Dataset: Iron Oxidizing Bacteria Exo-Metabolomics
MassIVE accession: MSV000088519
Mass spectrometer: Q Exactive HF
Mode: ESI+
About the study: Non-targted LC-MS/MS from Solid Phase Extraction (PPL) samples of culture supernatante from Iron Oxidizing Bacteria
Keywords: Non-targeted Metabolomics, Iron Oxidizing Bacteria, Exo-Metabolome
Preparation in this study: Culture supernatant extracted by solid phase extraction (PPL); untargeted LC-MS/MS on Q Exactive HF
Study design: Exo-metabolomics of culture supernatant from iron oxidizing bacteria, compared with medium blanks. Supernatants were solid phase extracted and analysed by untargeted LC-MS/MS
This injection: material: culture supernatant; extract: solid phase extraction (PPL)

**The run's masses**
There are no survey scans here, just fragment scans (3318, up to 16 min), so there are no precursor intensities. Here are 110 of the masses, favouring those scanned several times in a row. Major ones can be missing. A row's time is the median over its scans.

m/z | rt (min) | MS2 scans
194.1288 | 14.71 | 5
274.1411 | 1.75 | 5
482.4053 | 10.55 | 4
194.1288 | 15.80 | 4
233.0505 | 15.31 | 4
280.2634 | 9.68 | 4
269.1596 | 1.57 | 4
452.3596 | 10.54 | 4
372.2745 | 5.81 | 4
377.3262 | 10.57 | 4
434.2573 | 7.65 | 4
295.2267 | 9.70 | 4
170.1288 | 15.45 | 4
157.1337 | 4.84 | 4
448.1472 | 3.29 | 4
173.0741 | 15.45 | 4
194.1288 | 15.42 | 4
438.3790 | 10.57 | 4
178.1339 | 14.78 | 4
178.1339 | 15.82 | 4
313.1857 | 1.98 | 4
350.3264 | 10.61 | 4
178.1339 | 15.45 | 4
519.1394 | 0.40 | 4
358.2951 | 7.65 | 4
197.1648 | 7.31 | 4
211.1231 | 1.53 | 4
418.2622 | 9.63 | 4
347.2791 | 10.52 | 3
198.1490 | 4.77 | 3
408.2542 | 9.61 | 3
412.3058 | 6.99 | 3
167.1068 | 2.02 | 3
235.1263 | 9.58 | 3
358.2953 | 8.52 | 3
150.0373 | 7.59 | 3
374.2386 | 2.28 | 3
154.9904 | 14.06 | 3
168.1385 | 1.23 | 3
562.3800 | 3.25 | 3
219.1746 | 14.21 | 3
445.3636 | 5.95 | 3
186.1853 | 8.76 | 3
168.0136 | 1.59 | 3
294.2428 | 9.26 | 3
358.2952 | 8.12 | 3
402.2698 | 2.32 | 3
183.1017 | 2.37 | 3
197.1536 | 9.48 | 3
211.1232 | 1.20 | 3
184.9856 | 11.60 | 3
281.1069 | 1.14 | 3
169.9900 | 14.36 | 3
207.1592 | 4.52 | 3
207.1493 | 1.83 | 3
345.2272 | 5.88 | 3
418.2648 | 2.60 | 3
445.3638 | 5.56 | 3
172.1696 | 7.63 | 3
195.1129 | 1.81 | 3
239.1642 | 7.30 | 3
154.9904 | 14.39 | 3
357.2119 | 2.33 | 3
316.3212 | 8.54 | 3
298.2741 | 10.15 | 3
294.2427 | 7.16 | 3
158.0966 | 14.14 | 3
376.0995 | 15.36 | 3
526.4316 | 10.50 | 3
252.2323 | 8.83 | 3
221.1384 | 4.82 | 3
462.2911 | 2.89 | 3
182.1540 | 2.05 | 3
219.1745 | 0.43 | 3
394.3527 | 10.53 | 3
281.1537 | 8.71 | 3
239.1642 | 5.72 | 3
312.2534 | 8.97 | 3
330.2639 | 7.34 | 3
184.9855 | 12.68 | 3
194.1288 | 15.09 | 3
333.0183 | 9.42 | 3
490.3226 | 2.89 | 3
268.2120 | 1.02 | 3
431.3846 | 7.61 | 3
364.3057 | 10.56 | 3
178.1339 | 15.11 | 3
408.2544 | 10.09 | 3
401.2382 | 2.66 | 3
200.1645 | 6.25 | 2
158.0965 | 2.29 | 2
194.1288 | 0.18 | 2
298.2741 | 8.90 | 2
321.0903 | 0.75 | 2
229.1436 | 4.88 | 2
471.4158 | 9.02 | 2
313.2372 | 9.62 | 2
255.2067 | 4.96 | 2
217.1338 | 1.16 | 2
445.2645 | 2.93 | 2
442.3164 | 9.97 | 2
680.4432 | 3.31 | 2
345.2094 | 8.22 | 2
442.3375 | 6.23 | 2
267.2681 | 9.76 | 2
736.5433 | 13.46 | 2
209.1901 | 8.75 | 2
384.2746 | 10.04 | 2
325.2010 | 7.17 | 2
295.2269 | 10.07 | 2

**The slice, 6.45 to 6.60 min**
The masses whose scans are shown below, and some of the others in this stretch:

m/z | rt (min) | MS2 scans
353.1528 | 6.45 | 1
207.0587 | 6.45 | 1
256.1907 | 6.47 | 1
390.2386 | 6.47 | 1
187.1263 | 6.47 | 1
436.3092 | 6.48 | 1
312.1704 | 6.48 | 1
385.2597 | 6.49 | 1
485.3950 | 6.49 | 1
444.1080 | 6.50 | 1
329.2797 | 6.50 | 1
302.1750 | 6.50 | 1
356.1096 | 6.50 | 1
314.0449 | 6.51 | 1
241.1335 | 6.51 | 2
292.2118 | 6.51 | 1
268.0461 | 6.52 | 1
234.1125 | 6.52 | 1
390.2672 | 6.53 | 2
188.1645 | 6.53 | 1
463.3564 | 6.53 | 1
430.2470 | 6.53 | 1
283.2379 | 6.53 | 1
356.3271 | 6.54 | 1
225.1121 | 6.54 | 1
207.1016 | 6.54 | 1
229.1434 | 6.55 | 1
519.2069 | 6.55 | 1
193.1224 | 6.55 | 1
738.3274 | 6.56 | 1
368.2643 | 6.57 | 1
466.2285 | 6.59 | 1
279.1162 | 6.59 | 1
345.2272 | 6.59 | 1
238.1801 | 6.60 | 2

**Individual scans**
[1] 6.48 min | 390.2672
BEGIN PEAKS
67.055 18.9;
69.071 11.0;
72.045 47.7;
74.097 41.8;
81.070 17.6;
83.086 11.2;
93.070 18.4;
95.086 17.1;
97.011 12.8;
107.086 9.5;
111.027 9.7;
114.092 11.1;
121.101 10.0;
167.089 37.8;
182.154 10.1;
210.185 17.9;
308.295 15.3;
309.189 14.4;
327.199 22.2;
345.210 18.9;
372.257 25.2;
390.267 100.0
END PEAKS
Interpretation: Losses from the precursor: H2O to 372.257, C2H7N to 345.210. Fragments with one fitting formula: 121.101 C9H13+, 114.092 C6H12NO+, 107.086 C8H11+, 95.086 C7H11+, 93.070 C7H9+, 83.086 C6H11+, 81.070 C6H9+, 74.097 C4H12N+, 72.045 C3H6NO+, 69.071 C5H9+, 67.055 C5H7+.

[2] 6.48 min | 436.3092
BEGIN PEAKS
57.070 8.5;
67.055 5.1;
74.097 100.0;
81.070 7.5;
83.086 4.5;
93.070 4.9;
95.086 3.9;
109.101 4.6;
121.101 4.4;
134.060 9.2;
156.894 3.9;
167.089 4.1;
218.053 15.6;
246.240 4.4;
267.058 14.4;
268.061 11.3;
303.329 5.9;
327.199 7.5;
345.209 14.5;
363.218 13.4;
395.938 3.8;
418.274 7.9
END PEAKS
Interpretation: Ion formula probably C22H46NO5S+.
Assigned peaks: 57.070: C4H9+ | 67.055: C5H7+ | 81.070: C6H9+ | 83.086: C6H11+ | 93.070: C7H9+ | 109.101: C8H13+ | 121.101: C9H13+ | 167.089: C10H15S+

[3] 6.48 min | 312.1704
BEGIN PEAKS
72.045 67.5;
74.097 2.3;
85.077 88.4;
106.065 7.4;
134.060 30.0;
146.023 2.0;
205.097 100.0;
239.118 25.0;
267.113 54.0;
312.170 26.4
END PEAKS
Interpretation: Ion formula probably C18H22N3O2+. Likely class: Benzene and substituted derivatives.
Assigned peaks: 72.045: C3H6NO+ | 85.077: C4H9N2+ | 106.065: C7H8N+ | 134.060: C8H8NO+ | 205.097: C11H13N2O2+ | 239.118: C15H15N2O+ (C3H7NO lost) | 312.170: C18H22N3O2+ (precursor)

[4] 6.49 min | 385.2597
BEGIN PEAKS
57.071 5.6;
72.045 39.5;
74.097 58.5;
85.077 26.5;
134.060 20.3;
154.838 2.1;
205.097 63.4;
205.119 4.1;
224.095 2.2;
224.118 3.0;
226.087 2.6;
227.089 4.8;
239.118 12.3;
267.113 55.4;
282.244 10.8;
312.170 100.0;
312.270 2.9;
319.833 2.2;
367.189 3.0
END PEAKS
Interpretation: Fragments with one fitting formula: 134.060 C8H8NO+, 85.077 C4H9N2+, 74.097 C4H12N+, 72.045 C3H6NO+, 57.071 C4H9+.

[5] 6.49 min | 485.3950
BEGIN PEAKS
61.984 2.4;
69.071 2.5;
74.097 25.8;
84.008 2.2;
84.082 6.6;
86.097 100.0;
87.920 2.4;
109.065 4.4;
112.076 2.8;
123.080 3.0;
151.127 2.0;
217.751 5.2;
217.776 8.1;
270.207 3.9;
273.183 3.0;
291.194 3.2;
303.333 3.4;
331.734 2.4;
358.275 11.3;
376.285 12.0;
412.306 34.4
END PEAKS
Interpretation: Fragments with one fitting formula: 86.097 C5H12N+, 84.082 C5H10N+, 74.097 C4H12N+. Often a marker: 86.097 (leucine or isoleucine immonium); isomers are possible.

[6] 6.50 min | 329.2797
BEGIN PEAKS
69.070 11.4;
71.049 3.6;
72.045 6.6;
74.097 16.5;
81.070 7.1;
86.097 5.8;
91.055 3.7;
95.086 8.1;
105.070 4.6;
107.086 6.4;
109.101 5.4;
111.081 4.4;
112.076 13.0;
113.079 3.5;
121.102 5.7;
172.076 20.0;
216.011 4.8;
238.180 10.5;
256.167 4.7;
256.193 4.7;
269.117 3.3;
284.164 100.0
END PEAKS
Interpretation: Ion formula probably C18H37N2O3+. Another ion of the same compound would help confirm this.

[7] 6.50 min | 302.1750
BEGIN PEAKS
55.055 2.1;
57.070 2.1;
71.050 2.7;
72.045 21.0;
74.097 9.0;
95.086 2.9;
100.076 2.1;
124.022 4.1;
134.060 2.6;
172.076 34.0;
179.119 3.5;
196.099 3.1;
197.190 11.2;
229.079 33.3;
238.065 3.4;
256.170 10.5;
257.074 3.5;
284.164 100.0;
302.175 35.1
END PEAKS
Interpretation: Ion C18H24NO3+, likely [M+H]+ of C18H23NO3; structure open.

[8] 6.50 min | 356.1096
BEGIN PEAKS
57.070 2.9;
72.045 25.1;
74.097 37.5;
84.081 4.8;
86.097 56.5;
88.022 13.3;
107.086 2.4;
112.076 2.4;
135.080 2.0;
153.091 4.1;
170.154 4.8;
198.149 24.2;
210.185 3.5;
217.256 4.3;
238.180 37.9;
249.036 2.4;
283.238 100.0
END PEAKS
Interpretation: Fragments with one fitting formula: 86.097 C5H12N+, 74.097 C4H12N+, 72.045 C3H6NO+. Often a marker: 86.097 (leucine or isoleucine immonium); isomers are possible.

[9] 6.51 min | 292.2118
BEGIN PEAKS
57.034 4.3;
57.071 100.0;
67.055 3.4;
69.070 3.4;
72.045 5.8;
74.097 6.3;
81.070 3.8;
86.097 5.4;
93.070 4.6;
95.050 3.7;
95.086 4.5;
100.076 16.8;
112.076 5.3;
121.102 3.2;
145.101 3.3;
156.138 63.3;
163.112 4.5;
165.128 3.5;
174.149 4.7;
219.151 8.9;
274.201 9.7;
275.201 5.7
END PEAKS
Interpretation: Ion formula probably C14H30NO5+.
Assigned peaks: 57.034: C3H5O+ | 57.071: C4H9+ | 72.045: C3H6NO+ | 74.097: C4H12N+ | 86.097: C5H12N+ | 93.070: C7H9+ | 95.086: C7H11+ | 100.076: C5H10NO+ | 112.076: C6H10NO+ | 156.138: C9H18NO+ | 163.112: C11H15O+ | 174.149: C9H20NO2+ | 274.201: C14H28NO4+ (H2O lost)

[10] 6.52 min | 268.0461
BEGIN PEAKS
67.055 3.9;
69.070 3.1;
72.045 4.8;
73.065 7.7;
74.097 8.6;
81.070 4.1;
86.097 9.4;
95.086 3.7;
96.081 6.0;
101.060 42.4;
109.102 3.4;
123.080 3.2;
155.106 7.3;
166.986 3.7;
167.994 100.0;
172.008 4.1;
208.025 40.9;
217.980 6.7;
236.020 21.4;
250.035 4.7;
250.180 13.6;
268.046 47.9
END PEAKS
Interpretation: Tentatively methyl 2-(1,3-benzothiazol-2-ylsulfanyl)-2-methylpropanoate, COC(=O)C(C)(C)Sc1nc2ccccc2s1 or a related isomer (C12H13NO2S2, [M+H]+).
Assigned peaks: 72.045: C3H6NO+ | 73.065: C4H9O+ | 81.070: C6H9+ | 96.081: C6H10N+ | 101.060: C5H9O2+ | 167.994: C7H6NS2+ | 208.025: C10H10NS2+ (C2H4O2 lost) | 236.020: C11H10NOS2+ (CH4O lost) | 268.046: C12H14NO2S2+ (precursor)
Structure candidates for C12H13NO2S2 [M+H]+, most likely first: methyl 2-(1,3-benzothiazol-2-ylsulfanyl)-2-methylpropanoate, COC(=O)C(C)(C)Sc1nc2ccccc2s1, p=0.29 | none of these, p=0.71

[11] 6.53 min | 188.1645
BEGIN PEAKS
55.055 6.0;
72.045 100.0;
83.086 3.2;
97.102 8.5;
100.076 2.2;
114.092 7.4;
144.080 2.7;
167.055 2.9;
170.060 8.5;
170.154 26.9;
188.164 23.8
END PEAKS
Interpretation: Ion C10H22NO2+, likely [M+H]+ of C10H21NO2; structure open.
Assigned peaks: 55.055: C4H7+ | 72.045: C3H6NO+ | 97.102: C7H13+ (C3H9NO2 lost) | 114.092: C6H12NO+ (C4H10O lost) | 170.154: C10H20NO+ (H2O lost) | 188.164: C10H22NO2+ (precursor)

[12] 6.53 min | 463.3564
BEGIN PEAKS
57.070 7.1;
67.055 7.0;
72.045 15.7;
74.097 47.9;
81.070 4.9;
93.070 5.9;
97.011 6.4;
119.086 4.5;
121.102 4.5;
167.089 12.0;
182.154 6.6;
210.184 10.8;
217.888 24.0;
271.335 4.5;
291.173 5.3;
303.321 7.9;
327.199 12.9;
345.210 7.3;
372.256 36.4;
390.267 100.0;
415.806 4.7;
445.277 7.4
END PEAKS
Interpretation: Fragments with one fitting formula: 93.070 C7H9+, 74.097 C4H12N+, 72.045 C3H6NO+, 67.055 C5H7+, 57.070 C4H9+.

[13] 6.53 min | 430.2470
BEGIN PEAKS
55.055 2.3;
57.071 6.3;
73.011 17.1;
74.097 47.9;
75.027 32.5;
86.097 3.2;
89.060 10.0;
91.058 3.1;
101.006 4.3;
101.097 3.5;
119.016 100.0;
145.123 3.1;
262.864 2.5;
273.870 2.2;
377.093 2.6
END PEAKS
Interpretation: Tentative formulas, best first: C18H40NO8S+ 0.14. Fragments with one fitting formula: 89.060 C4H9O2+, 74.097 C4H12N+.

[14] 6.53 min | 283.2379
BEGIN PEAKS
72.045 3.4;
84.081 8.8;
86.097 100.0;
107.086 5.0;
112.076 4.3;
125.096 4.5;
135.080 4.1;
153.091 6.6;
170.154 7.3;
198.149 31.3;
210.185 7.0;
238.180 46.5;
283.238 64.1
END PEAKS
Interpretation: Ion C16H31N2O2+, likely [M+H]+ of C16H30N2O2; structure open.
Assigned peaks: 84.081: C5H10N+ | 86.097: C5H12N+ | 107.086: C8H11+ | 112.076: C6H10NO+ | 125.096: C8H13O+ | 135.080: C9H11O+ | 153.091: C9H13O2+ | 170.154: C10H20NO+ | 198.149: C11H20NO2+ (C5H11N lost) | 210.185: C13H24NO+ (C3H7NO lost) | 238.180: C14H24NO2+ (C2H7N lost) | 283.238: C16H31N2O2+ (precursor)

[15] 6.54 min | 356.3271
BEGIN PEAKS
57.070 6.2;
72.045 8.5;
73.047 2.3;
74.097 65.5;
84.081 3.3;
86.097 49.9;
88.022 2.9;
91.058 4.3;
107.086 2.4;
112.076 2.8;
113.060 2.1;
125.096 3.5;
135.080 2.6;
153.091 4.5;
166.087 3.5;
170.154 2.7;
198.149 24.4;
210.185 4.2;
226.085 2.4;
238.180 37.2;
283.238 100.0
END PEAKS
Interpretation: Fragments with one fitting formula: 86.097 C5H12N+, 74.097 C4H12N+, 72.045 C3H6NO+, 57.070 C4H9+. Often a marker: 86.097 (leucine or isoleucine immonium); isomers are possible.

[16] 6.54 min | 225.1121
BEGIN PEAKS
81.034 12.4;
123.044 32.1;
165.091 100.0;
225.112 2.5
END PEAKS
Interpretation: Ion C12H17O4+, likely [M+H]+ of C12H16O4; structure open.
Assigned peaks: 81.034: C5H5O+ | 123.044: C7H7O2+ | 165.091: C10H13O2+ (C2H4O2 lost) | 225.112: C12H17O4+ (precursor)

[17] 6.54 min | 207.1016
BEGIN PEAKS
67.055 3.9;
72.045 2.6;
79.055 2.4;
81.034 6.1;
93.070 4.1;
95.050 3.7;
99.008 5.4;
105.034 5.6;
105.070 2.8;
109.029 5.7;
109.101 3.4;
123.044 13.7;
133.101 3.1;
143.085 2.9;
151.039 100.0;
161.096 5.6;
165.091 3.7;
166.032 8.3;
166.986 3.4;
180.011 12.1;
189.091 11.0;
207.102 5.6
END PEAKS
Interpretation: Tentatively 4-hydroxy-3-(3-methylbut-2-enyl)benzoic acid, CC(C)=CCc1cc(C(=O)O)ccc1O or a related isomer (C12H14O3, [M+H]+).
Assigned peaks: 81.034: C5H5O+ | 93.070: C7H9+ | 99.008: C4H3O3+ | 105.034: C7H5O+ | 109.029: C6H5O2+ (C6H10O lost) | 123.044: C7H7O2+ (C5H8O lost) | 151.039: C8H7O3+ (C4H8 lost) | 161.096: C11H13O+ (CH2O2 lost) | 189.091: C12H13O2+ (H2O lost) | 207.102: C12H15O3+ (precursor)
Structure candidates for C12H14O3 [M+H]+, most likely first: 4-hydroxy-3-(3-methylbut-2-enyl)benzoic acid, CC(C)=CCc1cc(C(=O)O)ccc1O, p=0.36 | CC1(C)CCc2cc(C(=O)O)ccc2O1, p=0.03 | none of these, p=0.61

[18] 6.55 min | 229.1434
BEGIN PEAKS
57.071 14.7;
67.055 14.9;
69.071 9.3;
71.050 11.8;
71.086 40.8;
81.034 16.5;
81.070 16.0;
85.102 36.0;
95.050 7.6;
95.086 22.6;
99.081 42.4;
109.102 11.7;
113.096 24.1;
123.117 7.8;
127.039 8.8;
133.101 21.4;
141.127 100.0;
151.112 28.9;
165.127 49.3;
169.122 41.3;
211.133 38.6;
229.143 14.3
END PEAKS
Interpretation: Ion formula C12H21O4+; adduct and structure open.
Assigned peaks: 57.071: C4H9+ | 67.055: C5H7+ | 69.071: C5H9+ | 71.050: C4H7O+ | 71.086: C5H11+ | 81.034: C5H5O+ | 81.070: C6H9+ | 85.102: C6H13+ | 95.050: C6H7O+ | 95.086: C7H11+ | 99.081: C6H11O+ | 109.102: C8H13+ | 113.096: C7H13O+ | 123.117: C9H15+ | 127.039: C6H7O3+ | 133.101: C10H13+ | 141.127: C9H17O+ (C3H4O3 lost) | 151.112: C10H15O+ (C2H6O3 lost) | 165.127: C11H17O+ (CH2O2 + H2O lost) | 169.122: C10H17O2+ (C2H4O2 lost) | 211.133: C12H19O3+ (H2O lost) | 229.143: C12H21O4+ (precursor)

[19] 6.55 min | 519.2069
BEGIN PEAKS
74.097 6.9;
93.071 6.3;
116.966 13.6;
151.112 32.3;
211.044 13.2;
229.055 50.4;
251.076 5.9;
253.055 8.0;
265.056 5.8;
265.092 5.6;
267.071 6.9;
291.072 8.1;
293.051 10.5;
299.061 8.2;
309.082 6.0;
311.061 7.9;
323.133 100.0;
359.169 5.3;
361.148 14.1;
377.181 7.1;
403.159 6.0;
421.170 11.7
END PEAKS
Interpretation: Fragments with one fitting formula: 151.112 C10H15O+, 93.071 C7H9+, 74.097 C4H12N+.

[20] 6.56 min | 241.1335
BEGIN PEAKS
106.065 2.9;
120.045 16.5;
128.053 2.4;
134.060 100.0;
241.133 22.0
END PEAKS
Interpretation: Ion C15H17N2O+, likely [M+H]+ of C15H16N2O; structure open. Likely class: Benzene and substituted derivatives.
Assigned peaks: 120.045: C7H6NO+ | 134.060: C8H8NO+ | 241.133: C15H17N2O+ (precursor)
Structure candidates for C15H16N2O [M+H]+, most likely first: bis[4-(methylamino)phenyl]methanone, CNc1ccc(C(=O)c2ccc(NC)cc2)cc1, p=0.46 | 1,3-Dimethyl-1,3-diphenylurea, CN(C(=O)N(C)c1ccccc1)c1ccccc1, p=0.04 | none of these, p=0.50

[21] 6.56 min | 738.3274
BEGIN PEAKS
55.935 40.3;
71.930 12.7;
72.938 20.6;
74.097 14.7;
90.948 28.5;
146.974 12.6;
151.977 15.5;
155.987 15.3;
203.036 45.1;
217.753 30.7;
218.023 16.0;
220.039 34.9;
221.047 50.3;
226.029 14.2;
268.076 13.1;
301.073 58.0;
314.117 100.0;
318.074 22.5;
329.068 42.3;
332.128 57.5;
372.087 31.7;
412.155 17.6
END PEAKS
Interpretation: Fragments with one fitting formula: 74.097 C4H12N+.

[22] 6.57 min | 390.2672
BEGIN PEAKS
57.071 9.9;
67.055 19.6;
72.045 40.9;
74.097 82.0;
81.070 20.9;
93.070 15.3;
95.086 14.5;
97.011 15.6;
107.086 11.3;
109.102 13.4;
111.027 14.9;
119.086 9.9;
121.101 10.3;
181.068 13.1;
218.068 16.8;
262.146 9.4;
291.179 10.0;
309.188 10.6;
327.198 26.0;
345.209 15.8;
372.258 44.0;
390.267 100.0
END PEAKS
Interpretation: The ion is best explained as C20H40NO4S+.
Assigned peaks: 57.071: C4H9+ | 67.055: C5H7+ | 72.045: C3H6NO+ | 74.097: C4H12N+ | 81.070: C6H9+ | 93.070: C7H9+ | 95.086: C7H11+ | 97.011: C5H5S+ | 107.086: C8H11+ | 109.102: C8H13+ | 111.027: C6H7S+ | 119.086: C9H11+ | 121.101: C9H13+ | 181.068: C10H13OS+ | 291.179: C18H27OS+ | 309.188: C18H29O2S+ | 372.258: C20H38NO3S+ (H2O lost) | 390.267: C20H40NO4S+ (precursor)

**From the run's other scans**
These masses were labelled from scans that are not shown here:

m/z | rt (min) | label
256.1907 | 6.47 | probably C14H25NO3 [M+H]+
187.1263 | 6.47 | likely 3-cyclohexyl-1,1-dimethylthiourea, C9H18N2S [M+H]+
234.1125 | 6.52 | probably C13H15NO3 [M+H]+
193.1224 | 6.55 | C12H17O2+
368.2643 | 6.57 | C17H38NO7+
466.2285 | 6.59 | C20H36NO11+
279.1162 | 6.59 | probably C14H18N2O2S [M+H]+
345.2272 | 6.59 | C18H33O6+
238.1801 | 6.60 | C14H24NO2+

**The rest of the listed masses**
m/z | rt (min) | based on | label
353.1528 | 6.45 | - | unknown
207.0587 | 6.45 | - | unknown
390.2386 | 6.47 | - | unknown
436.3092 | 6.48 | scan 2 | tentatively C22H46NO5S+
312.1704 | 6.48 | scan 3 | tentatively C18H22N3O2+
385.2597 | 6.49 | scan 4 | unknown
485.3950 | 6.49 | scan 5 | unknown
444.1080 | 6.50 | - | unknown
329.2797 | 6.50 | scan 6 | tentatively C18H37N2O3+
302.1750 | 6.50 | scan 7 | probably C18H23NO3 [M+H]+
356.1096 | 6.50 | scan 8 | unknown
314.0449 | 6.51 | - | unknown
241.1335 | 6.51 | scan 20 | probably C15H16N2O [M+H]+
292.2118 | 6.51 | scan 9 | tentatively C14H30NO5+
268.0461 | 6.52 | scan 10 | tentatively methyl 2-(1,3-benzothiazol-2-ylsulfanyl)-2-methylpropanoate or an isomer, C12H13NO2S2 [M+H]+
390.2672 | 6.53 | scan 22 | C20H40NO4S+
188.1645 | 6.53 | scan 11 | probably C10H21NO2 [M+H]+
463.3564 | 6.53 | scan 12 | unknown
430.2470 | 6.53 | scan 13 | unknown
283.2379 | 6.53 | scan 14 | probably C16H30N2O2 [M+H]+
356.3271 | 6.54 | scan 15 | unknown
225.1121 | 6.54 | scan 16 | probably C12H16O4 [M+H]+
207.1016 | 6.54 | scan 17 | tentatively 4-hydroxy-3-(3-methylbut-2-enyl)benzoic acid or an isomer, C12H14O3 [M+H]+
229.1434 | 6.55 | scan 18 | C12H21O4+
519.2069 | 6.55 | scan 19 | unknown
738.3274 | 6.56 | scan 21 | unknown